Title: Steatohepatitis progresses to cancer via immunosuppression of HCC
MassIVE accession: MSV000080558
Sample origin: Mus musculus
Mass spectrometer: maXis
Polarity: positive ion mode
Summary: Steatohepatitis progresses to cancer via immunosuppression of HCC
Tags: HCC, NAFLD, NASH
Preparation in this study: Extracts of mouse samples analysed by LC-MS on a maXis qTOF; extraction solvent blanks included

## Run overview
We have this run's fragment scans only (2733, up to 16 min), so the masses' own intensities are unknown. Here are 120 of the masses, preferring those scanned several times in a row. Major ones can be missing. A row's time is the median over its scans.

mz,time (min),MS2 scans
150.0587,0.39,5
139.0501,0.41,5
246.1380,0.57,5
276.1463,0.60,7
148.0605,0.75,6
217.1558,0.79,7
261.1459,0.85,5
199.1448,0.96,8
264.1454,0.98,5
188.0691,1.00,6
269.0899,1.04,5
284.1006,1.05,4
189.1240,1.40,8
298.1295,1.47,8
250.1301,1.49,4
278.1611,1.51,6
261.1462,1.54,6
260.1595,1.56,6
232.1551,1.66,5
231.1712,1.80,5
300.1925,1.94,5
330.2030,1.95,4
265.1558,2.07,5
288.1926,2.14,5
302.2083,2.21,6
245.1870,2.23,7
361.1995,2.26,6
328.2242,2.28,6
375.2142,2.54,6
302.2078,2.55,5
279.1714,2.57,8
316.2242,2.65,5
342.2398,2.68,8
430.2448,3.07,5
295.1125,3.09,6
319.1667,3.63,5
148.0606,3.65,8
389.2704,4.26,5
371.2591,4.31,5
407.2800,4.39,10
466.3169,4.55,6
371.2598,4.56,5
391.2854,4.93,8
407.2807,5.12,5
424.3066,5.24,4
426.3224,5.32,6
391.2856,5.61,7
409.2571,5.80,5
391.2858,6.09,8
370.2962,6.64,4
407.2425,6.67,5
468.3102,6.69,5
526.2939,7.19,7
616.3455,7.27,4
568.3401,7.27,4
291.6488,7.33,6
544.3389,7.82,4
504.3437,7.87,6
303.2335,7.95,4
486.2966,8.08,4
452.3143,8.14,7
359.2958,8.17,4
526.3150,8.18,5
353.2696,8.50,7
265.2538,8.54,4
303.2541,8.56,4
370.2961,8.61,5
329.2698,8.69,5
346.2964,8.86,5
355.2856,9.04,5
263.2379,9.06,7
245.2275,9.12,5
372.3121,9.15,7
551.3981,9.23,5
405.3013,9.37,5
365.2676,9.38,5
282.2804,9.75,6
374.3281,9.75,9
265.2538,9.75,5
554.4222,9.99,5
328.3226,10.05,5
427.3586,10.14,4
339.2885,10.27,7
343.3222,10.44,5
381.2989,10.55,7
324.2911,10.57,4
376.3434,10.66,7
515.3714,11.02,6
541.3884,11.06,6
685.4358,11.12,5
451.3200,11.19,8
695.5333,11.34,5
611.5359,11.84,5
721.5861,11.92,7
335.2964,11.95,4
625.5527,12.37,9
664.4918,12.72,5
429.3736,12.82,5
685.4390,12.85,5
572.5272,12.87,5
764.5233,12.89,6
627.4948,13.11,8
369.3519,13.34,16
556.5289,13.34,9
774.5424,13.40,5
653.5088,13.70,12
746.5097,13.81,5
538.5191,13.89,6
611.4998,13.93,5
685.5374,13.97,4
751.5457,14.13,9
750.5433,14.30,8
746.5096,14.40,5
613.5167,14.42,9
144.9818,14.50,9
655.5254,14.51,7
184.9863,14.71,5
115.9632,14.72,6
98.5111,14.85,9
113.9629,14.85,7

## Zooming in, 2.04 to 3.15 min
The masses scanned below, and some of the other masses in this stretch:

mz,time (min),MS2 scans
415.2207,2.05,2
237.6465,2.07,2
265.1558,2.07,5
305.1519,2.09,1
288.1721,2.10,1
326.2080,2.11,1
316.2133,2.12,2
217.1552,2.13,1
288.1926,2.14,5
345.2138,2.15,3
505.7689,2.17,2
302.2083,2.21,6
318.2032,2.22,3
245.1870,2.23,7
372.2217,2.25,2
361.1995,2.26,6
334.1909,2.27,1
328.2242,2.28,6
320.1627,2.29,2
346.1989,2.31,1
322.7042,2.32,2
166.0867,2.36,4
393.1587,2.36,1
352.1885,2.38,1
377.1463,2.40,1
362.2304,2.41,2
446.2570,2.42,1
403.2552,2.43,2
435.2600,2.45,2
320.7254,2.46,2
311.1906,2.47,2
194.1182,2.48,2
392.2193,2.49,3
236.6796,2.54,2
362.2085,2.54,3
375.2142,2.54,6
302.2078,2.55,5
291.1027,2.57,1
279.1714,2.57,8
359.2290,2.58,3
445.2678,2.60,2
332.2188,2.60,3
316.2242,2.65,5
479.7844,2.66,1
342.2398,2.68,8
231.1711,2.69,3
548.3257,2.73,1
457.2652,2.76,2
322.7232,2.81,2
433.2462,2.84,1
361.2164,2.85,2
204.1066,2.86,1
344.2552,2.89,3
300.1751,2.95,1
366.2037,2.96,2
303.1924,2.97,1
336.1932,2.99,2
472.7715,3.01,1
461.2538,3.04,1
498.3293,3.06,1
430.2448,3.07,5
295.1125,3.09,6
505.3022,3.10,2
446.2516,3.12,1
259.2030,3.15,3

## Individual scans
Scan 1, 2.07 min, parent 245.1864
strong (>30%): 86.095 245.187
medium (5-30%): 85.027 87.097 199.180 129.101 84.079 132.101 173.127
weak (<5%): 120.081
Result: Ion formula C12H25N2O3+; adduct and structure open. This scan alone may not settle the call. Much of the strong signal is not assigned to this ion.

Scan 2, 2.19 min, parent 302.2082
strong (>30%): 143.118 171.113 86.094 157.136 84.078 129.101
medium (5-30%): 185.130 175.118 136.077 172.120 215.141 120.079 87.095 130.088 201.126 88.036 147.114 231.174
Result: C14H28N3O4+; most likely C14H27N3O4 as [M+H]+. No structure assigned. This scan alone may not settle the call. Confidence 0.85.
Peak formulas, by exact mass: 129.101: C6H13N2O+; 136.077: C8H10NO+; 143.118: C7H15N2O+; 147.114: C6H15N2O2+; 171.113: C8H15N2O2+; 185.130: C9H17N2O2+; 201.126: C12H15N3+•; 215.141: C13H17N3+•; 231.174: C14H21N3+•

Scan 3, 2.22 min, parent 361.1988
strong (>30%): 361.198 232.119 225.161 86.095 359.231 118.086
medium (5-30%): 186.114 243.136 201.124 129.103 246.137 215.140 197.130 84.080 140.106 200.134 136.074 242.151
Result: Best ion formula, uncertain: C16H29N2O7+. This scan alone may not settle the call. Confidence 0.70.
Peak formulas, by exact mass: 84.080: C5H10N+; 118.086: C5H12NO2+; 129.103: C6H13N2O+; 140.106: C8H14NO+; 186.114: C12H14N2+•; 197.130: C10H17N2O2+; 201.124: C9H17N2O3+; 215.140: C10H19N2O3+; 225.161: C12H21N2O2+; 232.119: C10H18NO5+; 246.137: C14H18N2O2+•; 361.198: C16H29N2O7+ precursor

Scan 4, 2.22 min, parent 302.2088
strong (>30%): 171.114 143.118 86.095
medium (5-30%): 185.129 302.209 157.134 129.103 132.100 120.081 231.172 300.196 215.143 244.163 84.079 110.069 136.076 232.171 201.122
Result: Ion formula C14H28N3O4+; adduct and structure open. This scan alone may not settle the call.

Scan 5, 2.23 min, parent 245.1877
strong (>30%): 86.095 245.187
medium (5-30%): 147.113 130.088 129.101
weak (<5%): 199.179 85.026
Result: Ion formula C12H25N2O3+; adduct and structure open. This scan alone may not settle the call.

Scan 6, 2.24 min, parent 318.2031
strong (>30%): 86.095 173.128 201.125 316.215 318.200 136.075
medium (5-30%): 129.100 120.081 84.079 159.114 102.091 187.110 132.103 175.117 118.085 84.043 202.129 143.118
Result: C14H28N3O5+; most likely C14H27N3O5 as [M+H]+. No structure assigned. Confidence 0.95. Class: Carboxylic acids and derivatives.
Peak formulas, by exact mass: 84.043: C4H6NO+; 86.095: C5H12N+; 102.091: C5H12NO+; 118.085: C5H12NO2+; 120.081: C8H10N+; 132.103: C6H14NO2+; 136.075: C8H10NO+; 143.118: C7H15N2O+; 173.128: C8H17N2O2+; 187.110: C11H13N3+•; 201.125: C9H17N2O3+; 318.200: C14H28N3O5+ precursor

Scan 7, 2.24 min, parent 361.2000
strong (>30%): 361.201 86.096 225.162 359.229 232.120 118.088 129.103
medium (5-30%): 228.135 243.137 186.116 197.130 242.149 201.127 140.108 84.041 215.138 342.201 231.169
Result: Fragments with one fitting formula: 140.108 C8H14NO+, 129.103 C6H13N2O+, 86.096 C5H12N+.

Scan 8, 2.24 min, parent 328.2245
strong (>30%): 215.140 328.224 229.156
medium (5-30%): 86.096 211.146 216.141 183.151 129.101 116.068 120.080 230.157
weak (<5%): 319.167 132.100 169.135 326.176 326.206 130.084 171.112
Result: C16H30N3O4+; most likely C16H29N3O4 as [M+H]+. No structure assigned. Confidence 0.97.
Peak formulas, by exact mass: 86.096: C5H12N+; 120.080: C8H10N+; 129.101: C6H13N2O+; 215.140: C10H19N2O3+; 229.156: C14H19N3+•; 328.224: C16H30N3O4+ precursor
Structure candidates for C16H29N3O4 [M+H]+, most likely first: 0.24 CCC(C)C(NC(=O)C1CCCN1C(=O)C(N)C(C)C)C(=O)O; 0.17 Diprotin B, CC(C)CC(NC(=O)C1CCCN1C(=O)C(N)C(C)C)C(=O)O; 0.07 Ile-Pro-Val, CCC(C)C(N)C(=O)N1CCCC1C(=O)NC(C(=O)O)C(C)C; 0.52 none of these

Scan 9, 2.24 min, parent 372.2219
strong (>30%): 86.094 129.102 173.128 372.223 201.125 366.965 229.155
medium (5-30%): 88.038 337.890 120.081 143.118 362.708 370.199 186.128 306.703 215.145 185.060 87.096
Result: Fragments with one fitting formula: 120.081 C8H10N+.

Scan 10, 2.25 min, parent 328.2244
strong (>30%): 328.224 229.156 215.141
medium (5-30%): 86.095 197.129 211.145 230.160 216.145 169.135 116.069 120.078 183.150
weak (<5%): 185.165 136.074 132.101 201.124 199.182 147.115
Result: C16H30N3O4+; most likely C16H29N3O4 as [M+H]+. No structure assigned. Confidence 0.98.
Peak formulas, by exact mass: 86.095: C5H12N+; 132.101: C6H14NO2+; 183.150: C10H19N2O+; 185.165: C10H21N2O+; 197.129: C10H17N2O2+; 201.124: C9H17N2O3+; 211.145: C11H19N2O2+; 215.141: C13H17N3+•; 229.156: C11H21N2O3+ (loss of C5H9NO); 328.224: C16H30N3O4+ precursor
Structure candidates for C16H29N3O4 [M+H]+, most likely first: 0.24 CCC(C)C(NC(=O)C1CCCN1C(=O)C(N)C(C)C)C(=O)O; 0.17 Diprotin B, CC(C)CC(NC(=O)C1CCCN1C(=O)C(N)C(C)C)C(=O)O; 0.07 Ile-Pro-Val, CCC(C)C(N)C(=O)N1CCCC1C(=O)NC(C(=O)O)C(C)C; 0.52 none of these

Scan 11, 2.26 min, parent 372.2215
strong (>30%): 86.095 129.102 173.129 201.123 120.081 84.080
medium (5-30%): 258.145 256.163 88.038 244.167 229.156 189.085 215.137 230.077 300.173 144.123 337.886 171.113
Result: Fragments with one fitting formula: 120.081 C8H10N+, 86.095 C5H12N+, 84.080 C5H10N+.

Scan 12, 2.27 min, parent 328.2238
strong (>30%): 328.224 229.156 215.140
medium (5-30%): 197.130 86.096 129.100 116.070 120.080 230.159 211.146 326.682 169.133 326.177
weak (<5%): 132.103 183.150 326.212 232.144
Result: C16H30N3O4+; most likely C16H29N3O4 as [M+H]+. No structure assigned. Confidence 0.97.
Peak formulas, by exact mass: 86.096: C5H12N+; 116.070: C5H10NO2+; 120.080: C8H10N+; 169.133: C9H17N2O+; 183.150: C10H19N2O+; 197.130: C10H17N2O2+; 215.140: C10H19N2O3+; 229.156: C11H21N2O3+ (loss of C5H9NO); 328.224: C16H30N3O4+ precursor
Structure candidates for C16H29N3O4 [M+H]+, most likely first: 0.24 CCC(C)C(NC(=O)C1CCCN1C(=O)C(N)C(C)C)C(=O)O; 0.17 Diprotin B, CC(C)CC(NC(=O)C1CCCN1C(=O)C(N)C(C)C)C(=O)O; 0.07 Ile-Pro-Val, CCC(C)C(N)C(=O)N1CCCC1C(=O)NC(C(=O)O)C(C)C; 0.52 none of these

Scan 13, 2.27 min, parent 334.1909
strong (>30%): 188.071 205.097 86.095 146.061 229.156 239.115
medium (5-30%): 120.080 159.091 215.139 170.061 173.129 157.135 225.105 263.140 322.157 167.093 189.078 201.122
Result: Fragments with one fitting formula: 120.080 C8H10N+.

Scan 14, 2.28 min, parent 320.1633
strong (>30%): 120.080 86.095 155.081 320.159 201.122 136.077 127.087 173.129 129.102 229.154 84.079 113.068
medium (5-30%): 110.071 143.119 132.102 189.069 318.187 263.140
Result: Best ion formula, uncertain: C16H22N3O4+. This scan alone may not settle the call. Confidence 0.55.
Peak formulas, by exact mass: 110.071: C5H8N3+; 120.080: C8H10N+; 127.087: C6H11N2O+; 129.102: C6H13N2O+; 132.102: C6H14NO2+; 155.081: C7H11N2O2+; 173.129: C8H17N2O2+; 189.069: C15H9+; 201.122: C9H17N2O3+; 263.140: C14H19N2O3+ (loss of C2H3NO); 320.159: C16H22N3O4+ precursor
Structure candidates for C16H21N3O4 [M+H]+, most likely first: 0.05 Gly-Phe-Pro, NCC(=O)NC(Cc1ccccc1)C(=O)N1CCCC1C(=O)O; 0.05 Gly-Pro-Phe, NCC(=O)N1CCCC1C(=O)NC(Cc1ccccc1)C(=O)O; 0.90 none of these

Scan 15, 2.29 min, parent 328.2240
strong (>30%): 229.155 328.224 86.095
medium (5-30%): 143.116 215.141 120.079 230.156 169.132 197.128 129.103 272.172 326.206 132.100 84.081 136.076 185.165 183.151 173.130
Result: C16H30N3O4+; most likely C16H29N3O4 as [M+H]+. No structure assigned. Confidence 0.96.
Peak formulas, by exact mass: 84.081: C5H10N+; 129.103: C6H13N2O+; 136.076: C8H10NO+; 185.165: C10H21N2O+; 197.128: C10H17N2O2+; 215.141: C13H17N3+•; 229.155: C11H21N2O3+ (loss of C5H9NO); 328.224: C16H30N3O4+ precursor
Structure candidates for C16H29N3O4 [M+H]+, most likely first: 0.24 CCC(C)C(NC(=O)C1CCCN1C(=O)C(N)C(C)C)C(=O)O; 0.17 Diprotin B, CC(C)CC(NC(=O)C1CCCN1C(=O)C(N)C(C)C)C(=O)O; 0.07 Ile-Pro-Val, CCC(C)C(N)C(=O)N1CCCC1C(=O)NC(C(=O)O)C(C)C; 0.52 none of these

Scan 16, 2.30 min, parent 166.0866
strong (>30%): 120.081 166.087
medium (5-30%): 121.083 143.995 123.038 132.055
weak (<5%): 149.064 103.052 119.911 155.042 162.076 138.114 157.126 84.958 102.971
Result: C9H12NO2+; most likely C9H11NO2 as [M+H]+. No structure assigned. This scan alone may not settle the call. Confidence 0.89.
Peak formulas, by exact mass: 120.081: C8H10N+ (loss of CH2O2); 166.087: C9H12NO2+ precursor

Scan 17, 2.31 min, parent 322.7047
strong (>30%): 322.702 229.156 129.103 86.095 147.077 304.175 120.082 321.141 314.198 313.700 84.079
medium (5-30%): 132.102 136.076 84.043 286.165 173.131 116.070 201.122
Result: Fragments with one fitting formula: 120.082 C8H10N+, 116.070 C5H10NO2+, 86.095 C5H12N+.

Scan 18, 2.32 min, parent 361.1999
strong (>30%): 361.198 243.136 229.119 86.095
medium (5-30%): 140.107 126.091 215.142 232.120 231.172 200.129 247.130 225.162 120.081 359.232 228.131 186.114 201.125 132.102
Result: Best ion formula, uncertain: C16H29N2O7+. This scan alone may not settle the call. Confidence 0.57.
Peak formulas, by exact mass: 86.095: C5H12N+; 120.081: C8H10N+; 126.091: C7H12NO+; 132.102: C6H14NO2+; 140.107: C8H14NO+; 186.114: C12H14N2+•; 200.129: C10H18NO3+; 201.125: C9H17N2O3+; 215.142: C15H19O+; 229.119: C10H17N2O4+; 232.120: C13H16N2O2+•; 247.130: C10H19N2O5+; 361.198: C16H29N2O7+ precursor

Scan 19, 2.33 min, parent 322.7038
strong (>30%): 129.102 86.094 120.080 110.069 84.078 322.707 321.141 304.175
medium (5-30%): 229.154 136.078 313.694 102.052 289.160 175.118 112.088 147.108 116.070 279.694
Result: Fragments with one fitting formula: 116.070 C5H10NO2+.

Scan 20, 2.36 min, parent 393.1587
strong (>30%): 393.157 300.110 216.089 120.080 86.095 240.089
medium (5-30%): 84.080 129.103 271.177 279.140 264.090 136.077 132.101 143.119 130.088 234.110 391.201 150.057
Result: Fragments with one fitting formula: 143.119 C7H15N2O+, 136.077 C8H10NO+, 84.080 C5H10N+.

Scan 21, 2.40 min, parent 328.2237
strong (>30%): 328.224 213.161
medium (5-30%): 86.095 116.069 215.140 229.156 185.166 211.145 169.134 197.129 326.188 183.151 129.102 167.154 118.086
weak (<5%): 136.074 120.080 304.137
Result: C16H30N3O4+; most likely C16H29N3O4 as [M+H]+. No structure assigned. Confidence 0.96.
Peak formulas, by exact mass: 118.086: C5H12NO2+; 120.080: C8H10N+; 129.102: C6H13N2O+; 167.154: C10H19N2+; 169.134: C9H17N2O+; 185.166: C10H21N2O+; 197.129: C10H17N2O2+; 211.145: C11H19N2O2+; 213.161: C11H21N2O2+; 215.140: C10H19N2O3+; 229.156: C11H21N2O3+ (loss of C5H9NO); 328.224: C16H30N3O4+ precursor
Structure candidates for C16H29N3O4 [M+H]+, most likely first: 0.06 Leu-Val-Pro, CC(C)CC(N)C(=O)NC(C(=O)N1CCCC1C(=O)O)C(C)C; 0.04 Ile-Val-Pro, CCC(C)C(N)C(=O)NC(C(=O)N1CCCC1C(=O)O)C(C)C; 0.03 Val-Leu-Pro, CC(C)CC(NC(=O)C(N)C(C)C)C(=O)N1CCCC1C(=O)O; 0.87 none of these

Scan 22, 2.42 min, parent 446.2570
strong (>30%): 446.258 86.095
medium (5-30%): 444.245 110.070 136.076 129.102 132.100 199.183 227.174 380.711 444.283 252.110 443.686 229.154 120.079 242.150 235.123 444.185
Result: Not annotated.

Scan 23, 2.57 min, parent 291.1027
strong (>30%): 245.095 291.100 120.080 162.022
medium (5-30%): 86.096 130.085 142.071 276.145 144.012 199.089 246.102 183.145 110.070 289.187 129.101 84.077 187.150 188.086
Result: Losses from the precursor: CH2O2 to 245.095. Fragments with one fitting formula: 86.096 C5H12N+.

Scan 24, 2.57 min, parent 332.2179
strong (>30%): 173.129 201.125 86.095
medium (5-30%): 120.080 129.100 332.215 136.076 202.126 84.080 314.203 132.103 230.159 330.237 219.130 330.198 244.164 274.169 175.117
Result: C15H30N3O5+; most likely C15H29N3O5 as [M+H]+. No structure assigned. Confidence 0.94.
Peak formulas, by exact mass: 84.080: C5H10N+; 120.080: C8H10N+; 132.103: C6H14NO2+; 136.076: C8H10NO+; 173.129: C8H17N2O2+; 201.125: C12H15N3+•; 244.164: C11H22N3O3+ (loss of C4H8O2); 332.215: C15H30N3O5+ precursor
Structure candidates for C15H29N3O5 [M+H]+, most likely first: 0.23 Ser-Leu-Leu, CC(C)CC(NC(=O)C(CC(C)C)NC(=O)C(N)CO)C(=O)O; 0.09 Ser-Leu-Ile, CCC(C)C(NC(=O)C(CC(C)C)NC(=O)C(N)CO)C(=O)O; 0.07 Ser-Ile-Leu, CCC(C)C(NC(=O)C(N)CO)C(=O)NC(CC(C)C)C(=O)O; 0.05 Ser-Ile-Ile, CCC(C)C(NC(=O)C(NC(=O)C(N)CO)C(C)CC)C(=O)O; 0.56 none of these

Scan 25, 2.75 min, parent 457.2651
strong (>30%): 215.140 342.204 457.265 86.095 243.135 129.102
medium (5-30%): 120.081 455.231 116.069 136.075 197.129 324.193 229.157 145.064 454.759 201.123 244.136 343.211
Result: C21H37N4O7+; most likely C21H36N4O7 as [M+H]+. No structure assigned. Confidence 0.95. Class: Carboxylic acids and derivatives.
Peak formulas, by exact mass: 120.081: C8H10N+; 129.102: C6H13N2O+; 136.075: C8H10NO+; 145.064: C10H9O+; 197.129: C10H17N2O2+; 201.123: C9H17N2O3+; 215.140: C10H19N2O3+; 243.135: C11H19N2O4+; 457.265: C21H37N4O7+ precursor
Structure candidates for C21H36N4O7 [M+H]+, most likely first: 0.07 CC(C)CC(NC(=O)C(N)CCC(=O)O)C(=O)NC(C(=O)N1CCCC1C(=O)O)C(C)C (in silico); 0.06 CCC(C)C(NC(=O)C(N)CCC(=O)O)C(=O)NC(C(=O)N1CCCC1C(=O)O)C(C)C (in silico); 0.87 none of these

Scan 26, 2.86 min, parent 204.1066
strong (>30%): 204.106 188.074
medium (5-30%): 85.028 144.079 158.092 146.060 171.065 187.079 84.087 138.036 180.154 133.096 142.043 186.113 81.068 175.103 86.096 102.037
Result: Best ion formula, uncertain: C9H18NO2S+. This scan alone may not settle the call. Confidence 0.65.
Peak formulas, by exact mass: 85.028: C4H5O2+; 86.096: C5H12N+; 102.037: C4H8NS+; 187.079: C9H15O2S+ (loss of NH3); 188.074: C8H14NO2S+ (loss of CH4); 204.106: C9H18NO2S+ precursor

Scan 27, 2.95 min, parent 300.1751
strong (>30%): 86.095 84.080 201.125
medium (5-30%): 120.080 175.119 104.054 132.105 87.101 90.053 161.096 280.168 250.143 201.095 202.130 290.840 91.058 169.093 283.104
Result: Tentative formulas, best first: C14H26N3O2S+ 0.15. Losses from the precursor: HF to 280.168. Fragments with one fitting formula: 120.080 C8H10N+, 86.095 C5H12N+, 84.080 C5H10N+.

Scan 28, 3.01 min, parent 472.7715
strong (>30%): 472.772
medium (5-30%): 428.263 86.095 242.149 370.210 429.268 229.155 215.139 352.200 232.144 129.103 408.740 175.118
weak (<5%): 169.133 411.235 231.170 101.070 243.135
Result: Fragments with one fitting formula: 129.103 C6H13N2O+, 101.070 C4H9N2O+.

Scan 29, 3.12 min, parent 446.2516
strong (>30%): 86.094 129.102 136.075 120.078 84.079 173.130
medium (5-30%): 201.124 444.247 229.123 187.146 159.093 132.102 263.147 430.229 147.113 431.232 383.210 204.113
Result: Unknown.

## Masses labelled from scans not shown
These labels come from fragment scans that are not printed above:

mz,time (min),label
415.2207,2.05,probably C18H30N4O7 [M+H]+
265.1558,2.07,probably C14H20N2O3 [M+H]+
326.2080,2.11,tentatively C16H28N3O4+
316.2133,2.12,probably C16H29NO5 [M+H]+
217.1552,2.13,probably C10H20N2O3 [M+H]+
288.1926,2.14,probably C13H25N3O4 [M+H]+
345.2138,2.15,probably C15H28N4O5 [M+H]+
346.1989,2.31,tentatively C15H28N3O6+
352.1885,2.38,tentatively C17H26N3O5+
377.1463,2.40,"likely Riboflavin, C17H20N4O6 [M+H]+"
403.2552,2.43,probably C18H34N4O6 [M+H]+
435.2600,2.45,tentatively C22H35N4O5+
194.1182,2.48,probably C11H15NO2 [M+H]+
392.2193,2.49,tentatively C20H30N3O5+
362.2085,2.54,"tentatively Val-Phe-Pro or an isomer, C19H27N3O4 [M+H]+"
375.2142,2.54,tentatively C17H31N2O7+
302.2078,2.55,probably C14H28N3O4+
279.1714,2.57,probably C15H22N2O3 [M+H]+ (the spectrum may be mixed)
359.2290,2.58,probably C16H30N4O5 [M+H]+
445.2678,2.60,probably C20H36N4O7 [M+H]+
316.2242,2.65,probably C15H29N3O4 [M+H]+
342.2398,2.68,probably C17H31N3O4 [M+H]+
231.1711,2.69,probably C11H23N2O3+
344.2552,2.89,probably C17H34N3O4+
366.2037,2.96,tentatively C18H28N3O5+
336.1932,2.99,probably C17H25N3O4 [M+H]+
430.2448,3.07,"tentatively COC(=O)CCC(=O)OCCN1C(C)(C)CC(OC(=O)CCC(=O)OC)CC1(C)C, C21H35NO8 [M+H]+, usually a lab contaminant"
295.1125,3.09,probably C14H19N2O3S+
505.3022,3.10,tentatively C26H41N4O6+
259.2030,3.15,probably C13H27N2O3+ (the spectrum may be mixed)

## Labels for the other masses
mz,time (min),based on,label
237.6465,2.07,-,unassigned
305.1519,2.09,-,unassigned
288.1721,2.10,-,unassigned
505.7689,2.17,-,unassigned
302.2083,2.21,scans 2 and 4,probably C14H27N3O4 [M+H]+
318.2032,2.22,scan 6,probably C14H27N3O5 [M+H]+
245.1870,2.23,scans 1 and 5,probably C12H25N2O3+ (the spectrum may be mixed)
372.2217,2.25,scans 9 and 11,unassigned
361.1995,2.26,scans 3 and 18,tentatively C16H29N2O7+
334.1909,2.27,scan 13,unassigned
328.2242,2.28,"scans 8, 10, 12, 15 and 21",probably C16H29N3O4 [M+H]+
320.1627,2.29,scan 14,tentatively C16H22N3O4+
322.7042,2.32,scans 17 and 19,unassigned
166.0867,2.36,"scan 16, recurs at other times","probably C9H11NO2 [M+H]+ (perhaps background, or a peak's tail)"
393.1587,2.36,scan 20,unassigned
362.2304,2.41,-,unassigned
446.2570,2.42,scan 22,unassigned
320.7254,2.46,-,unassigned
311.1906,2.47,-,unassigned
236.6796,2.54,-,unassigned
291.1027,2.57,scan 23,unassigned
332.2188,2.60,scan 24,probably C15H29N3O5 [M+H]+
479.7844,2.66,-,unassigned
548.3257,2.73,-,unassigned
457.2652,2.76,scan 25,probably C21H36N4O7 [M+H]+
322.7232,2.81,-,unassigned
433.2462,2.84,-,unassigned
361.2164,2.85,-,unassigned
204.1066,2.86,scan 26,tentatively C9H18NO2S+
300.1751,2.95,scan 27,unassigned
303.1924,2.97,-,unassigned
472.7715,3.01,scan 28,unassigned
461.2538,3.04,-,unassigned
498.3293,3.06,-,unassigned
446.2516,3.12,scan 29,unassigned